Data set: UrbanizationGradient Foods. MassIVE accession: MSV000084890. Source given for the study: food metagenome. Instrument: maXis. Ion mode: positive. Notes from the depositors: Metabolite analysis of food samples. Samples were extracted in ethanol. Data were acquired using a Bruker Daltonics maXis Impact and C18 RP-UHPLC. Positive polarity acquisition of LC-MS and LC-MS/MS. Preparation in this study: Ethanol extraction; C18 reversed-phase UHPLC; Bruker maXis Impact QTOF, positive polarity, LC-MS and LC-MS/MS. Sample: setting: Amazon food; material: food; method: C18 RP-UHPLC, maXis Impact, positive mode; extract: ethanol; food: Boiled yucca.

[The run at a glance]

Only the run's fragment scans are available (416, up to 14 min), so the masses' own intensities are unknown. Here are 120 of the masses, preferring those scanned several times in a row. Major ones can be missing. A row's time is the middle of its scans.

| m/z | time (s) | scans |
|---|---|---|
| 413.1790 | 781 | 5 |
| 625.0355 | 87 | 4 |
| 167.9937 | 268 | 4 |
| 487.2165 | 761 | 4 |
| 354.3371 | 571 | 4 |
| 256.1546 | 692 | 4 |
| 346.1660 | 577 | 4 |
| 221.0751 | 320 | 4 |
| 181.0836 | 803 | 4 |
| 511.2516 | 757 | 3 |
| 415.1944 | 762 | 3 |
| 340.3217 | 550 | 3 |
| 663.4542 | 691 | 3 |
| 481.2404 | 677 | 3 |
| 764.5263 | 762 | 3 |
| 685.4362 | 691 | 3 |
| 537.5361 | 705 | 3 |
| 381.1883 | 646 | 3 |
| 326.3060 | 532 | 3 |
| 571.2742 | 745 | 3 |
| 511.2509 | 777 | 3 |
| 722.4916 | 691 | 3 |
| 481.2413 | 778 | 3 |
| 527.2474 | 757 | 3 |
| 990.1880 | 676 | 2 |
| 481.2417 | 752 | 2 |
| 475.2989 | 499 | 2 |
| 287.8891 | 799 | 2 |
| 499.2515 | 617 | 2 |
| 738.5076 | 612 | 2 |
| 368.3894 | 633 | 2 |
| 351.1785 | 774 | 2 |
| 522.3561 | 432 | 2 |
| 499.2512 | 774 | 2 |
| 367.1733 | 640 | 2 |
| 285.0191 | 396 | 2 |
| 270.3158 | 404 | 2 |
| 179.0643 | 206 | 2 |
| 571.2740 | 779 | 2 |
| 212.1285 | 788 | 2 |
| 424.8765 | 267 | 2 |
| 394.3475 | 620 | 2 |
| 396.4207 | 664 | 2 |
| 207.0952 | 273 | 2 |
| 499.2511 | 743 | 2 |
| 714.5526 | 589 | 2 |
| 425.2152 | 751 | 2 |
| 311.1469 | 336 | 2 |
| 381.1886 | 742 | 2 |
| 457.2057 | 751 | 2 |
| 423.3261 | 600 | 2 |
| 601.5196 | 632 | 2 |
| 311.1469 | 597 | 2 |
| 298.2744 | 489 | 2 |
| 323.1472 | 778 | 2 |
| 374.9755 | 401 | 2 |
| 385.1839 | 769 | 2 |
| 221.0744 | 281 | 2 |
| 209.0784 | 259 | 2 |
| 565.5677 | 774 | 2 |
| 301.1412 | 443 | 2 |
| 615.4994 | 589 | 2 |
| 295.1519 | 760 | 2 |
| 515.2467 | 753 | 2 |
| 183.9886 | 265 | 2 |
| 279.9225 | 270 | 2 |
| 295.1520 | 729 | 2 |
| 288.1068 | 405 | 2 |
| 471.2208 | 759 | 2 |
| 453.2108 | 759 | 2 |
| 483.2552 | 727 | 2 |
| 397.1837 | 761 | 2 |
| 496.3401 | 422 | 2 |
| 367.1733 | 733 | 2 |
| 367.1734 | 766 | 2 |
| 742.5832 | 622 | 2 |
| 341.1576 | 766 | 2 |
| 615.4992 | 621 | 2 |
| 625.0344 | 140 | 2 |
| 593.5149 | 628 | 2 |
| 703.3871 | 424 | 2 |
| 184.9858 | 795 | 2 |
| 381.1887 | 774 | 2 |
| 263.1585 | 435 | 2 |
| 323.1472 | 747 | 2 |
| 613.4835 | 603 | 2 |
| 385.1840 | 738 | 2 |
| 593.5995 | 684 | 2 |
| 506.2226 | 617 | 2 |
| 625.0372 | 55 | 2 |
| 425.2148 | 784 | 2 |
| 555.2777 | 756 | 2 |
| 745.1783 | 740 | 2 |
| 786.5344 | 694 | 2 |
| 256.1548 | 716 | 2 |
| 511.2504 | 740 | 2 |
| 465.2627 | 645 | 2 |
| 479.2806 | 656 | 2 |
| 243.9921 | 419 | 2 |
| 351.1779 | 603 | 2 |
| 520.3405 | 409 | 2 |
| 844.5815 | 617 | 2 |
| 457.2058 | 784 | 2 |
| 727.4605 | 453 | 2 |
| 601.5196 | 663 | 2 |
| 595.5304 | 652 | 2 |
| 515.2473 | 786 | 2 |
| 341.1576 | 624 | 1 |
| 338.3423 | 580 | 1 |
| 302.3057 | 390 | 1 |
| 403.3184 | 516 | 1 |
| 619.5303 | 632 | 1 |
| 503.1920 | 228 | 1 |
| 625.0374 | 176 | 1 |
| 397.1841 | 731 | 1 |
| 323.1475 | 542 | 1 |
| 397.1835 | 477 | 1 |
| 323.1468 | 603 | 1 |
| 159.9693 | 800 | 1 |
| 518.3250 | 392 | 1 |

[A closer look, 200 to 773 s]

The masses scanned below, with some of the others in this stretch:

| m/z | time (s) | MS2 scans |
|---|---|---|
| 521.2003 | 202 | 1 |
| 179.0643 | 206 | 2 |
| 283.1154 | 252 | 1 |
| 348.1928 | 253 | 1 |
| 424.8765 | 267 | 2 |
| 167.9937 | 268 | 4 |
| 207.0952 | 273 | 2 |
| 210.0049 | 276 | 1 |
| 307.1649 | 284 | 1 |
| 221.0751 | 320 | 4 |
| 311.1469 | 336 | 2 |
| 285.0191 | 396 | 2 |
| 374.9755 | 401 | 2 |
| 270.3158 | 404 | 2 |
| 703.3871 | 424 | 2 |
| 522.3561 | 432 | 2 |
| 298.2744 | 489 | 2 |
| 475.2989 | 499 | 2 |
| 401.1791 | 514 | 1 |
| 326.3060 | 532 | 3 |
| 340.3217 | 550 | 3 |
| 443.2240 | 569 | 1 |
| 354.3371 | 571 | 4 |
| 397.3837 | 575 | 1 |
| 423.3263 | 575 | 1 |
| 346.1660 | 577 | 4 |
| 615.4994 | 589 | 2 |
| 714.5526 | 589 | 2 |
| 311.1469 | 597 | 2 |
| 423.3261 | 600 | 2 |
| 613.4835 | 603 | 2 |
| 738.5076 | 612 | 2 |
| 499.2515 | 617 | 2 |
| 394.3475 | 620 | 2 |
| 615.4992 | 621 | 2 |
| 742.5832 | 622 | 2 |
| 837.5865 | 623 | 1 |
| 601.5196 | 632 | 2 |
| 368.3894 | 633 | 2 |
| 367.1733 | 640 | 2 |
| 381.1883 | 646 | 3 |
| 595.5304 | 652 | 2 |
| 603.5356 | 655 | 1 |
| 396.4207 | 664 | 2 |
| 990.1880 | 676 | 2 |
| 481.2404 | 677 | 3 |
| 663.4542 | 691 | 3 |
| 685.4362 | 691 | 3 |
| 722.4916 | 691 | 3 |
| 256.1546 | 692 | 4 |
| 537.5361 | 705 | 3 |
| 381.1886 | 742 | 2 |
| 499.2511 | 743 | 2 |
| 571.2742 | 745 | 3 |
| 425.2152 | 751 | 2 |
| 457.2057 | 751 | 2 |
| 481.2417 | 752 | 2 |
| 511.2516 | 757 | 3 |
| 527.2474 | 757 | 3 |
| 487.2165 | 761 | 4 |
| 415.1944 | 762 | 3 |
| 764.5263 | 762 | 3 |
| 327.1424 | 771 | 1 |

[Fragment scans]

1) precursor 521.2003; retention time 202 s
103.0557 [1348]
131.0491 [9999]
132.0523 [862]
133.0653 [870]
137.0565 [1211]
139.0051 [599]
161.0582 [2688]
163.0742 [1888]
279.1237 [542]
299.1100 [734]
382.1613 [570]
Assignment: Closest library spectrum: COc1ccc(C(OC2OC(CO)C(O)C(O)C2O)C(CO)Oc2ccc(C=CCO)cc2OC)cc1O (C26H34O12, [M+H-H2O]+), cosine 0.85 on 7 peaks; too weak to name it. No confident formula.

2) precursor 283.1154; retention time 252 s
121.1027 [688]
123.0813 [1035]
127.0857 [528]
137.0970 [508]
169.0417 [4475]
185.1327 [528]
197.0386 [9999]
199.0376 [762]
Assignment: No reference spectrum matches. No confident formula. Low-mass fragments fit 137.0970 C9H13O+.

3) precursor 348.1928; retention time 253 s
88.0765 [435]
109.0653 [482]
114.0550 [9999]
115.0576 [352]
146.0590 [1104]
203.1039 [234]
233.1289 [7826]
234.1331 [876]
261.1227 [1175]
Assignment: Tentative composition C18H26N3O4+.
Candidates for C18H25N3O4 [M+H]+, with the chance of each:
  11% O=C(NC(Cc1ccccc1)C(=O)N1CCOCC1)N1CCOCC1
  89% none of these
Annotated peaks:
  261.1227 C14H17N2O3+ (loss of C4H9NO)
  233.1289 C13H17N2O2+
  114.0550 C5H8NO2+
  109.0653 C7H9O+
  88.0765 C4H10NO+

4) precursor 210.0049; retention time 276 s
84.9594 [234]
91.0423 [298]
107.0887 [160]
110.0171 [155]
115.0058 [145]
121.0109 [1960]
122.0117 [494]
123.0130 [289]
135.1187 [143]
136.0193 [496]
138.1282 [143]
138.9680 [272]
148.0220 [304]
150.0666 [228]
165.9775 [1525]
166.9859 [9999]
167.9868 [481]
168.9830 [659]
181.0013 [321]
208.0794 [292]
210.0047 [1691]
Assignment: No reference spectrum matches. Formula candidates: C9H8NOS2+, score 0.76. Top candidate: [M+H]+ of C9H7NOS2. If C9H8NOS2+: assigned product ions: 165.9775 C7H4NS2+, 121.0109 C7H5S+.

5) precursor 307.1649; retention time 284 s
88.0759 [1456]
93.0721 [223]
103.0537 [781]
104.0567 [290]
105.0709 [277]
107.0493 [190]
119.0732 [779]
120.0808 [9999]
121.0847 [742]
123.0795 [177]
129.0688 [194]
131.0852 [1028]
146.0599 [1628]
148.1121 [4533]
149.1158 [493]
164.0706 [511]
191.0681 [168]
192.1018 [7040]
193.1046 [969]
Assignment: Ion C16H23N2O4+, likely [M+H]+ of C16H22N2O4; structure open. Likely class: Carboxylic acids and derivatives.
Annotated peaks:
  192.1018 C11H14NO2+
  164.0706 C9H10NO2+
  148.1121 C10H14N+
  146.0599 C9H8NO+
  131.0852 C10H11+
  120.0808 C8H10N+
  103.0537 C8H7+
  88.0759 C4H10NO+

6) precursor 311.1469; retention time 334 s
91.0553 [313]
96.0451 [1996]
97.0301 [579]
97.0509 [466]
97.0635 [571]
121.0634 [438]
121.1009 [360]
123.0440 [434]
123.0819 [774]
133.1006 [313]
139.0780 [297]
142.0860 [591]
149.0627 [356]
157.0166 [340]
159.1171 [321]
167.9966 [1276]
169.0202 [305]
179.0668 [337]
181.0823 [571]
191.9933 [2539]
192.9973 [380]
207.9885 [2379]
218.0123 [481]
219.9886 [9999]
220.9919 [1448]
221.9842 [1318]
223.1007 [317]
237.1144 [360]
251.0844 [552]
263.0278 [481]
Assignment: Tentative composition C14H24NaO6+. This spectrum alone may not be enough to confirm it. Some main peaks are unassigned, so the spectrum may be mixed.

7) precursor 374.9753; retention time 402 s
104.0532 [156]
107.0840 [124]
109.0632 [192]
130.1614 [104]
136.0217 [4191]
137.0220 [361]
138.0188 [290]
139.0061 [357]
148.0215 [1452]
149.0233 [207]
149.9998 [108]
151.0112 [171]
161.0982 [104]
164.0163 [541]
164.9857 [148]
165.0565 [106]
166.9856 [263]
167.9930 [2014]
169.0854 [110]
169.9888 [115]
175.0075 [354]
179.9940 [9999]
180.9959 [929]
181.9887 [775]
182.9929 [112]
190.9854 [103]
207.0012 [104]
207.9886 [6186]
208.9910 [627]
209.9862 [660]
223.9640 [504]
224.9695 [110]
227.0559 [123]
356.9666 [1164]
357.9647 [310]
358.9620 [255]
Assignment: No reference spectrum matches. Formula candidates: C11H7N2O11S+, score 0.17.

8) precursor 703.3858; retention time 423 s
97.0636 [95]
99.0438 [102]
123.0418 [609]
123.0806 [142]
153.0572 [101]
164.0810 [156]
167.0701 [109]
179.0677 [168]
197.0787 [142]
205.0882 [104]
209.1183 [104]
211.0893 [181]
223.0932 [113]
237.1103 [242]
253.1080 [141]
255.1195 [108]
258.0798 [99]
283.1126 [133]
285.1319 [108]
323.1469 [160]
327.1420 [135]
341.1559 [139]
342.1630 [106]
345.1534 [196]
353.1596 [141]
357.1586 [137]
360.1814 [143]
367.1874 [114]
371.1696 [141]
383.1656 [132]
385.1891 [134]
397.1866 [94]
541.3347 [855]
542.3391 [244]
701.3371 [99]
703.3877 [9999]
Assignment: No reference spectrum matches. No confident formula. Mass differences fit C6H10O5 to 541.3347.

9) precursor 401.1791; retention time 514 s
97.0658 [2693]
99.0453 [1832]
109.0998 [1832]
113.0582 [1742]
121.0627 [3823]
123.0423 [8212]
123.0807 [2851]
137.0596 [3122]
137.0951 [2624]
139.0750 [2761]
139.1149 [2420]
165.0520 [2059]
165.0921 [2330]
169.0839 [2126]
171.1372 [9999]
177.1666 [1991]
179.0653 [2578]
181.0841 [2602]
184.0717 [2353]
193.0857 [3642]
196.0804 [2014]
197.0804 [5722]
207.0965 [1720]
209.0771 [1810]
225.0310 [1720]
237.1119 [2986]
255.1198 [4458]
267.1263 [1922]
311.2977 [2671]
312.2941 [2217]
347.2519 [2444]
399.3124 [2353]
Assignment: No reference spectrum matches. No confident formula. Low-mass fragments fit 165.0921 C10H13O2+, 97.0658 C6H9O+.

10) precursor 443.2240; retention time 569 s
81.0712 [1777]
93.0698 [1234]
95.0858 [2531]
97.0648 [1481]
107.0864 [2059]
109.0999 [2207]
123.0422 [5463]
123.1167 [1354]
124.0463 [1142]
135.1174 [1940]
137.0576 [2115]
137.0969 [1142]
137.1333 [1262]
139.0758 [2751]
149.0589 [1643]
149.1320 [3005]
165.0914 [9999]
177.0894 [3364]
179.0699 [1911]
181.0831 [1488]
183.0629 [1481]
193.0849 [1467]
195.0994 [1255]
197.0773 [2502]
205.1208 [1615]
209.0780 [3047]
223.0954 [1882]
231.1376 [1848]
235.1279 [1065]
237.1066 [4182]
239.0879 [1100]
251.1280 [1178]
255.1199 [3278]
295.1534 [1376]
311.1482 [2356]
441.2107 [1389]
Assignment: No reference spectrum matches. No confident formula. Low-mass fragments fit 149.1320 C11H17+, 137.1333 C10H17+, 137.0969 C9H13O+, 135.1174 C10H15+, 123.1167 C9H15+, 107.0864 C8H11+, 95.0858 C7H11+, 93.0698 C7H9+.

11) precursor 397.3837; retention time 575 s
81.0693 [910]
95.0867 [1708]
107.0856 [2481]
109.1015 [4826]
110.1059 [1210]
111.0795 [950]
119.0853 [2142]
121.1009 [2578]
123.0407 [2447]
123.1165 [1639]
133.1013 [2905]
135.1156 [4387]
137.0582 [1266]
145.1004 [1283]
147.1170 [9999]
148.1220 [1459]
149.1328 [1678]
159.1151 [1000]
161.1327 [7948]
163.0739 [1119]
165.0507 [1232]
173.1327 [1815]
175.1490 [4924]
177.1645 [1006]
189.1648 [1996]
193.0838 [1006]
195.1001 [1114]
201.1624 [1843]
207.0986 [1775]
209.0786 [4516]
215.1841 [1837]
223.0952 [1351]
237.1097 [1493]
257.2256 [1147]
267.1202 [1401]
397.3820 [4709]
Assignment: The ion is C29H49+. Likely class: Steroids and steroid derivatives.
Candidates for C29H52O2 [M+H-2H2O]+, with the chance of each:
  6% CCC(CCC(C)C1CCC2C3CCC4CC(O)CCC4(C)C3CC(O)C12C)C(C)C
  5% Stigmastane-3,6-diol, CCC(CCC(C)C1CCC2C3CC(O)C4CC(O)CCC4(C)C3CCC12C)C(C)C
  89% none of these
Annotated peaks:
  397.3820 C29H49+ precursor
  257.2256 C19H29+
  189.1648 C14H21+
  177.1645 C13H21+
  175.1490 C13H19+
  173.1327 C13H17+
  161.1327 C12H17+
  149.1328 C11H17+
  147.1170 C11H15+
  133.1013 C10H13+
  123.1165 C9H15+
  121.1009 C9H13+
  119.0853 C9H11+
  109.1015 C8H13+
  107.0856 C8H11+
  95.0867 C7H11+
  81.0693 C6H9+

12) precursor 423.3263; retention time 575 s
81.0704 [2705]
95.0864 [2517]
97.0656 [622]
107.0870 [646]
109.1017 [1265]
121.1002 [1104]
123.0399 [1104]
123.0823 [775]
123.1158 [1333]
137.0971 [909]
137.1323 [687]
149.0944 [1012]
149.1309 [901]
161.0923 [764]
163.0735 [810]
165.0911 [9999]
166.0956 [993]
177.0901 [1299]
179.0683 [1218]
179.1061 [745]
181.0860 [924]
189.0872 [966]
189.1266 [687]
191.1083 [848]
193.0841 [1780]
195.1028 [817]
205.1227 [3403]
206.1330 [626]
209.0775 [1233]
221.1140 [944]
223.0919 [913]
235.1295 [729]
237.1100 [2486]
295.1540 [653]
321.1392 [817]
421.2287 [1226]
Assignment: The ion is C29H43O2+. Likely class: Prenol lipids.
Annotated peaks:
  205.1227 C13H17O2+
  179.1061 C11H15O2+
  165.0911 C10H13O2+
  137.1323 C10H17+
  137.0971 C9H13O+
  109.1017 C8H13+
  97.0656 C6H9O+
  95.0864 C7H11+
  81.0704 C6H9+

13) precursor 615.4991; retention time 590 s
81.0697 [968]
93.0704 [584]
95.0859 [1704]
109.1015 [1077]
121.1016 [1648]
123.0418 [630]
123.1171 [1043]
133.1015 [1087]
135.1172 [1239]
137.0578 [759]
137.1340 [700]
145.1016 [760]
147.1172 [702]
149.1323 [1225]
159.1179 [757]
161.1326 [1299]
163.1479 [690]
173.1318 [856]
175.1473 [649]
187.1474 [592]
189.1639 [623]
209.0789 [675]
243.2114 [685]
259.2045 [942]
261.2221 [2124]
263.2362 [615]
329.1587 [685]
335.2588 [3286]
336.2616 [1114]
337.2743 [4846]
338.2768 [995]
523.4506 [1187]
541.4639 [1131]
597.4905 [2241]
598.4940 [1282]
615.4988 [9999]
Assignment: The ion is C39H67O5+. Likely class: Glycerolipids.
Annotated peaks:
  615.4988 C39H67O5+ precursor
  598.4940 C39H66O4+•
  597.4905 C39H65O4+ (loss of H2O)
  541.4639 C36H61O3+ (loss of C3H6O2)
  523.4506 C36H59O2+ (loss of C3H8O3)
  337.2743 C21H37O3+
  335.2588 C21H35O3+
  263.2362 C18H31O+
  261.2221 C18H29O+
  243.2114 C18H27+
  189.1639 C14H21+
  173.1318 C13H17+
  163.1479 C12H19+
  161.1326 C12H17+
  159.1179 C12H15+
  149.1323 C11H17+
  147.1172 C11H15+
  145.1016 C11H13+
  135.1172 C10H15+
  133.1015 C10H13+
  123.1171 C9H15+
  121.1016 C9H13+
  109.1015 C8H13+
  95.0859 C7H11+
  93.0704 C7H9+
  81.0697 C6H9+

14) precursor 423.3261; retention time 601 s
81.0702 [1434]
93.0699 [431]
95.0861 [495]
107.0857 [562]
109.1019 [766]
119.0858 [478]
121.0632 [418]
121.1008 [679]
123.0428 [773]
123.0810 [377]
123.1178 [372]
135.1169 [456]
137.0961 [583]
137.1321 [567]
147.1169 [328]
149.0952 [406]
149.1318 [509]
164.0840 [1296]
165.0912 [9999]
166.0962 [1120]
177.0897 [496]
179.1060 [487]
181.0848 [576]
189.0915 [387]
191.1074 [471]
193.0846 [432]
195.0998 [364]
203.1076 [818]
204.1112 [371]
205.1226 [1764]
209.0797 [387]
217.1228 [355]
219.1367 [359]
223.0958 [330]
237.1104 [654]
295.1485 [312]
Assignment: Tentative composition C29H43O2+. Likely class: Prenol lipids.
Candidates, with the chance of each:
  7% Vatiquinone, CC(C)=CCCC(C)=CCCC(C)=CCCC(C)(O)CCC1=C(C)C(=O)C(C)=C(C)C1=O as [M+H-H2O]+
  6% CC(C=CC1C(C)CCCC1(C)C)=CC=CC1(C)CCc2c(C)c(O)c(C)c(C)c2O1 as [M+H]+
  4% CC(C)=CCCC(C)=CCCC(C)=CC=CC1(C)CCc2c(C)c(O)c(C)c(C)c2O1 as [M+H]+ (in silico)
  83% none of these
Annotated peaks:
  205.1226 C13H17O2+
  203.1076 C13H15O2+
  191.1074 C12H15O2+
  179.1060 C11H15O2+
  165.0912 C10H13O2+
  164.0840 C10H12O2+•
  149.1318 C11H17+
  137.1321 C10H17+
  137.0961 C9H13O+
  135.1169 C10H15+
  121.1008 C9H13+
  119.0858 C9H11+
  109.1019 C8H13+
  107.0857 C8H11+
  95.0861 C7H11+
  93.0699 C7H9+
  81.0702 C6H9+

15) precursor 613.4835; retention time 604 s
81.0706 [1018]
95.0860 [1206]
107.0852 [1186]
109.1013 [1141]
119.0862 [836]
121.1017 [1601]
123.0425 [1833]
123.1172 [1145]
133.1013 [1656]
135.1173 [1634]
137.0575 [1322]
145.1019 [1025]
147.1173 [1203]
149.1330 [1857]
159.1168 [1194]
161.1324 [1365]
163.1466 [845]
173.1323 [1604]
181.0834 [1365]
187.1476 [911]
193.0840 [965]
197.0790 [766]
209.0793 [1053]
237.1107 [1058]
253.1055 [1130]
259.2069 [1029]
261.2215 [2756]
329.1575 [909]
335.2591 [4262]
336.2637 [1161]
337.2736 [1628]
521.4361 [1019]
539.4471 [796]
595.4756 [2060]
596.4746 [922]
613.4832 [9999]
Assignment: Ion C39H65O5+, likely [M+H]+ of C39H64O5; structure open. Likely class: Glycerolipids.
Annotated peaks:
  613.4832 C39H65O5+ precursor
  595.4756 C39H63O4+ (loss of H2O)
  539.4471 C36H59O3+ (loss of C3H6O2)
  521.4361 C36H57O2+ (loss of C3H8O3)
  337.2736 C21H37O3+
  335.2591 C21H35O3+
  261.2215 C18H29O+
  259.2069 C18H27O+
  187.1476 C14H19+
  173.1323 C13H17+
  161.1324 C12H17+
  159.1168 C12H15+
  149.1330 C11H17+
  147.1173 C11H15+
  145.1019 C11H13+
  135.1173 C10H15+
  133.1013 C10H13+
  123.1172 C9H15+
  121.1017 C9H13+
  119.0862 C9H11+
  109.1013 C8H13+
  107.0852 C8H11+
  95.0860 C7H11+
  81.0706 C6H9+

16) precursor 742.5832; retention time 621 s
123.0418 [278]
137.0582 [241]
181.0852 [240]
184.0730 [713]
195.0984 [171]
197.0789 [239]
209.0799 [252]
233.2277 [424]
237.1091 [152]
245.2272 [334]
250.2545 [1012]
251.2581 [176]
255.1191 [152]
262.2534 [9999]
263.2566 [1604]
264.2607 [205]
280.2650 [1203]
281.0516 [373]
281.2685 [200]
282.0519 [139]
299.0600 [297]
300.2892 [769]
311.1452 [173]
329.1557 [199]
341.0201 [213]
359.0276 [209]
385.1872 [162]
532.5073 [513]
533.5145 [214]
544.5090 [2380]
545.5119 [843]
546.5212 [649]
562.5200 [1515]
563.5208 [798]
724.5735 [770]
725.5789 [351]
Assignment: Ion C42H80NO9+, likely [M+H]+ of C42H79NO9; structure open. Likely class: Sphingolipids.
Annotated peaks:
  724.5735 C42H78NO8+ (loss of H2O)
  563.5208 C40H67O+
  562.5200 C36H68NO3+
  544.5090 C36H66NO2+
  532.5073 C35H66NO2+
  300.2892 C18H38NO2+
  280.2650 C18H34NO+
  262.2534 C18H32N+
  250.2545 C17H32N+
  233.2277 C17H29+

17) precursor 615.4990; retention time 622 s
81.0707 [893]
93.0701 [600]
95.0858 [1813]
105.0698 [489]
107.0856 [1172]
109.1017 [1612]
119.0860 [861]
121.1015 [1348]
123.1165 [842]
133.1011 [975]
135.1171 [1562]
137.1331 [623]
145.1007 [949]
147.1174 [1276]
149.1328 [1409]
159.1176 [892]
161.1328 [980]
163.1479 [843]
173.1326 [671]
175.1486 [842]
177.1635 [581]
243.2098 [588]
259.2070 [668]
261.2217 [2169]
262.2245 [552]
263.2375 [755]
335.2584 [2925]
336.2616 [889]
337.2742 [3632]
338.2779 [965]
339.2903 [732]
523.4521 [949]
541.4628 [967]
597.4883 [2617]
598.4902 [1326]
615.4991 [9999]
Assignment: The ion is C39H67O5+. Likely class: Glycerolipids.
Annotated peaks:
  615.4991 C39H67O5+ precursor
  597.4883 C39H65O4+ (loss of H2O)
  541.4628 C36H61O3+ (loss of C3H6O2)
  523.4521 C36H59O2+ (loss of C3H8O3)
  339.2903 C21H39O3+
  337.2742 C21H37O3+
  335.2584 C21H35O3+
  263.2375 C18H31O+
  261.2217 C18H29O+
  259.2070 C18H27O+
  177.1635 C13H21+
  175.1486 C13H19+
  173.1326 C13H17+
  163.1479 C12H19+
  161.1328 C12H17+
  159.1176 C12H15+
  149.1328 C11H17+
  147.1174 C11H15+
  145.1007 C11H13+
  137.1331 C10H17+
  135.1171 C10H15+
  133.1011 C10H13+
  123.1165 C9H15+
  121.1015 C9H13+
  119.0860 C9H11+
  109.1017 C8H13+
  107.0856 C8H11+
  105.0698 C8H9+
  95.0858 C7H11+
  93.0701 C7H9+
  81.0707 C6H9+

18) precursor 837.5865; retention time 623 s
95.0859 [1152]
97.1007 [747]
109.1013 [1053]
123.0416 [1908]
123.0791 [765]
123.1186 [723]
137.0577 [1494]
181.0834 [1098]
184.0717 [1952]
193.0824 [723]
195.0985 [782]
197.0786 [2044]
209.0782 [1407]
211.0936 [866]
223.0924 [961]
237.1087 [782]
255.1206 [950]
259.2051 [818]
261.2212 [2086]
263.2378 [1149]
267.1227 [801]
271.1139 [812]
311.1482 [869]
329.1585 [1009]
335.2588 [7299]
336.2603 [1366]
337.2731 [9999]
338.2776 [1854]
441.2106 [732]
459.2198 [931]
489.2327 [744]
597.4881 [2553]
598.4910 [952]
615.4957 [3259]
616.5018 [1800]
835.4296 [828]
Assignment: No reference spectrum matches. No confident formula. Low-mass fragments fit 109.1013 C8H13+, 97.1007 C7H13+, 95.0859 C7H11+.

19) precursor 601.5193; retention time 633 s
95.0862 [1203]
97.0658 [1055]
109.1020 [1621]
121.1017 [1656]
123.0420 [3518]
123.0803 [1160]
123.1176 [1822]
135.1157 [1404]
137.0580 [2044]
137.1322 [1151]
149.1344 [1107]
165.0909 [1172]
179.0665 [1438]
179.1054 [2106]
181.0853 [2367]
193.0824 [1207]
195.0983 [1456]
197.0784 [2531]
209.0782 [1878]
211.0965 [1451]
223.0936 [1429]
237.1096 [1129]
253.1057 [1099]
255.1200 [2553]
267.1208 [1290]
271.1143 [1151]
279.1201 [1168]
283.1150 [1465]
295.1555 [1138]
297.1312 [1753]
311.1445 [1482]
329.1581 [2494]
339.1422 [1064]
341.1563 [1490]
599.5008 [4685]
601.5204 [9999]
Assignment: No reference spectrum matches. No confident formula. Low-mass fragments fit 137.1322 C10H17+, 123.1176 C9H15+, 121.1017 C9H13+, 109.1020 C8H13+, 95.0862 C7H11+.

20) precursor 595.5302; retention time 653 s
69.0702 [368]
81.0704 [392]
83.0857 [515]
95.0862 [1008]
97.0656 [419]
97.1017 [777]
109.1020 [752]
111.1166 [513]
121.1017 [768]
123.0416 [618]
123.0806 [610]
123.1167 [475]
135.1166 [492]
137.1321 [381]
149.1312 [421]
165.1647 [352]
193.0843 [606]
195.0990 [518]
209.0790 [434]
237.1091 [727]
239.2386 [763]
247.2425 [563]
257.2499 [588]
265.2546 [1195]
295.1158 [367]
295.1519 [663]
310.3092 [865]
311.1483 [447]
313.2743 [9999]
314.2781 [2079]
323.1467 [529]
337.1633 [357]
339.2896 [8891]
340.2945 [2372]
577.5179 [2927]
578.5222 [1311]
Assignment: Tentative composition C37H71O5+.
Annotated peaks:
  577.5179 C37H69O4+ (loss of H2O)
  339.2896 C21H39O3+
  313.2743 C19H37O3+
  247.2425 C18H31+
  135.1166 C10H15+
  123.1167 C9H15+
  121.1017 C9H13+
  111.1166 C8H15+
  109.1020 C8H13+
  97.1017 C7H13+
  97.0656 C6H9O+
  95.0862 C7H11+
  83.0857 C6H11+

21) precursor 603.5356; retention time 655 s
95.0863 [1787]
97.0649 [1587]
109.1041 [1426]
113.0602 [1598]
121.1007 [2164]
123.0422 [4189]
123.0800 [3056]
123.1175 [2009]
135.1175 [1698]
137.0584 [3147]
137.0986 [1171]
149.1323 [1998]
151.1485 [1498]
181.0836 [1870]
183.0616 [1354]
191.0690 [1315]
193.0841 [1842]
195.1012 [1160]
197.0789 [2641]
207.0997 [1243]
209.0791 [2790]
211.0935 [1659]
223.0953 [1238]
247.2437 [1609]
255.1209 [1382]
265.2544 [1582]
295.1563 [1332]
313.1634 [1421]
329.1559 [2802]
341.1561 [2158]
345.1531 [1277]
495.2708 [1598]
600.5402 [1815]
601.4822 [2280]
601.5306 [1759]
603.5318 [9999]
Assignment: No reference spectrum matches. No confident formula. Low-mass fragments fit 151.1485 C11H19+, 149.1323 C11H17+, 135.1175 C10H15+, 123.1175 C9H15+, 121.1007 C9H13+, 113.0602 C6H9O2+, 97.0649 C6H9O+, 95.0863 C7H11+.

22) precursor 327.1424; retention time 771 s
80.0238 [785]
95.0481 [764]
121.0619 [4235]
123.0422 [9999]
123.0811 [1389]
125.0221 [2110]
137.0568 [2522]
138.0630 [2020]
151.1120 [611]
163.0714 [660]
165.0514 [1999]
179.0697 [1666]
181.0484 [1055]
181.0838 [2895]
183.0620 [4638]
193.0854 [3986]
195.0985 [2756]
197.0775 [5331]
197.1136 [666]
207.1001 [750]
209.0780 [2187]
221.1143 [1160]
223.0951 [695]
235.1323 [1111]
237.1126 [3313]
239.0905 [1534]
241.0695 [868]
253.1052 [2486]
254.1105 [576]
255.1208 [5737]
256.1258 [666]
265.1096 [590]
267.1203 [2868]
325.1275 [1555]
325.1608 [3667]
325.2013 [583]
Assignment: Tentative composition C14H24NaO7+. This spectrum alone may not be enough to confirm it.
Annotated peaks:
  267.1203 C12H20NaO5+ (loss of C2H4O2)
  255.1208 C11H20NaO5+ (loss of C3H4O2)
  253.1052 C11H18NaO5+ (loss of C3H6O2)
  241.0695 C9H14NaO6+ (loss of C5H10O)
  239.0905 C10H16NaO5+ (loss of C4H8O2)
  235.1323 C14H19O3+
  223.0951 C10H16NaO4+
  221.1143 C11H18NaO3+
  207.1001 C10H16NaO3+
  193.0854 C11H13O3+
  181.0484 C7H10NaO4+
  151.1120 C10H15O+
  125.0221 C4H6NaO3+
  121.0619 C6H10NaO+

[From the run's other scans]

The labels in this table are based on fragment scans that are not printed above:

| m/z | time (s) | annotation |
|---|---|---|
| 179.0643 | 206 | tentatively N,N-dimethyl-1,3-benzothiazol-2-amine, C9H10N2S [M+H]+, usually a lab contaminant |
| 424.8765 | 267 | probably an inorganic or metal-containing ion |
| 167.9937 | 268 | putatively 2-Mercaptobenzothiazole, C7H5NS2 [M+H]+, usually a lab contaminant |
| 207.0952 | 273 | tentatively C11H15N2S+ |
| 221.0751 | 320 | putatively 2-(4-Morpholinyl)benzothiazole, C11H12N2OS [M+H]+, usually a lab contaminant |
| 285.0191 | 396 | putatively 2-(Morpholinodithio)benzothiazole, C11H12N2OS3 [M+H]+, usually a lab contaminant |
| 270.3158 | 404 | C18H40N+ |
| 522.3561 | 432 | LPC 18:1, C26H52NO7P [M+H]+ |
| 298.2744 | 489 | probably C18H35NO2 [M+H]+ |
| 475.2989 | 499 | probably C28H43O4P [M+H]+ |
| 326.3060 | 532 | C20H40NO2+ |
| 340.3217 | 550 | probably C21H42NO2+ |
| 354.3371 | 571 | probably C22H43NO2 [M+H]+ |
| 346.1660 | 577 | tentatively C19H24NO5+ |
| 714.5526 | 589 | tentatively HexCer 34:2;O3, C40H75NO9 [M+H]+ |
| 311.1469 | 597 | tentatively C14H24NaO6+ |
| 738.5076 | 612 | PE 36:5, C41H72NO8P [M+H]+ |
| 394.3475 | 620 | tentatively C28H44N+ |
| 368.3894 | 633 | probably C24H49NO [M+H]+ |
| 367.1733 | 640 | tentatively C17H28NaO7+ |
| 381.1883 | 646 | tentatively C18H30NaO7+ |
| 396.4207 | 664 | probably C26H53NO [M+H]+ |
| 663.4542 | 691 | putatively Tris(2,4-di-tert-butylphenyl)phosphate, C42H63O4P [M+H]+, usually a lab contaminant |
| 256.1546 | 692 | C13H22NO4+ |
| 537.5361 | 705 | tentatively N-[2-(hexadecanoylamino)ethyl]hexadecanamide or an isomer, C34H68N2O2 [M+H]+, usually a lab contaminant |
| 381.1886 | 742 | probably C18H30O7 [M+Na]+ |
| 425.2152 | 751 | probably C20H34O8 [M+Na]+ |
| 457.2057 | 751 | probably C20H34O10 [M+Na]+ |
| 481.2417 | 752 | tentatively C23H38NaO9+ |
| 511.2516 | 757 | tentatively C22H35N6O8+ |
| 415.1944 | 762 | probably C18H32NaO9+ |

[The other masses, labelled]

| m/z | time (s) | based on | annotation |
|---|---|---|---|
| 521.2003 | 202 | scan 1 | unassigned |
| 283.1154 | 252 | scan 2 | unassigned |
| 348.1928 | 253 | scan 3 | tentatively C18H26N3O4+ |
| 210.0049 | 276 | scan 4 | unassigned |
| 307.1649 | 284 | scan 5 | probably C16H22N2O4 [M+H]+ |
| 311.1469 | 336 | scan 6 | tentatively C14H24NaO6+ (the spectrum may be mixed) |
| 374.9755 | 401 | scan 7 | unassigned |
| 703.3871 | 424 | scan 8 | unassigned |
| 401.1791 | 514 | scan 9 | unassigned |
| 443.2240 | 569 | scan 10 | unassigned |
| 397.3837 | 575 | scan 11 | C29H49+ |
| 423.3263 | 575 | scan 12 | C29H43O2+ |
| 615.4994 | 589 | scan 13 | C39H67O5+ |
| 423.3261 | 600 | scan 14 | tentatively C29H43O2+ |
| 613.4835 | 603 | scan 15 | probably C39H64O5 [M+H]+ |
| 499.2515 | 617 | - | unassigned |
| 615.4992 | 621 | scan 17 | C39H67O5+ |
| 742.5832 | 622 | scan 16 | probably C42H79NO9 [M+H]+ |
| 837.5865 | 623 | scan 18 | unassigned |
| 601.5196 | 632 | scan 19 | unassigned |
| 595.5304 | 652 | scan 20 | tentatively C37H71O5+ |
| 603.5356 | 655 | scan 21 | unassigned |
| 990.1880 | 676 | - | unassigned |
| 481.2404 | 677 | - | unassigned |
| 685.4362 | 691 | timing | probably [M+Na]+ of the molecule that gives 663.4542 (putatively Tris(2,4-di-tert-butylphenyl)phosphate), usually a lab contaminant |
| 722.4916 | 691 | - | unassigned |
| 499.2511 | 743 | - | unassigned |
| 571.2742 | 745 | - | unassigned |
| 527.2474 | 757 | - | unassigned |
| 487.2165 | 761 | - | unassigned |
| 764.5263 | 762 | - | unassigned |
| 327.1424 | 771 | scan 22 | tentatively C14H24NaO7+ |

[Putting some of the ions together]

- At 691 s, 2 masses probably come from one molecule, putatively Tris(2,4-di-tert-butylphenyl)phosphate (C42H63O4P), usually a lab contaminant: 663.4542 [M+H]+ and 685.4362 [M+Na]+.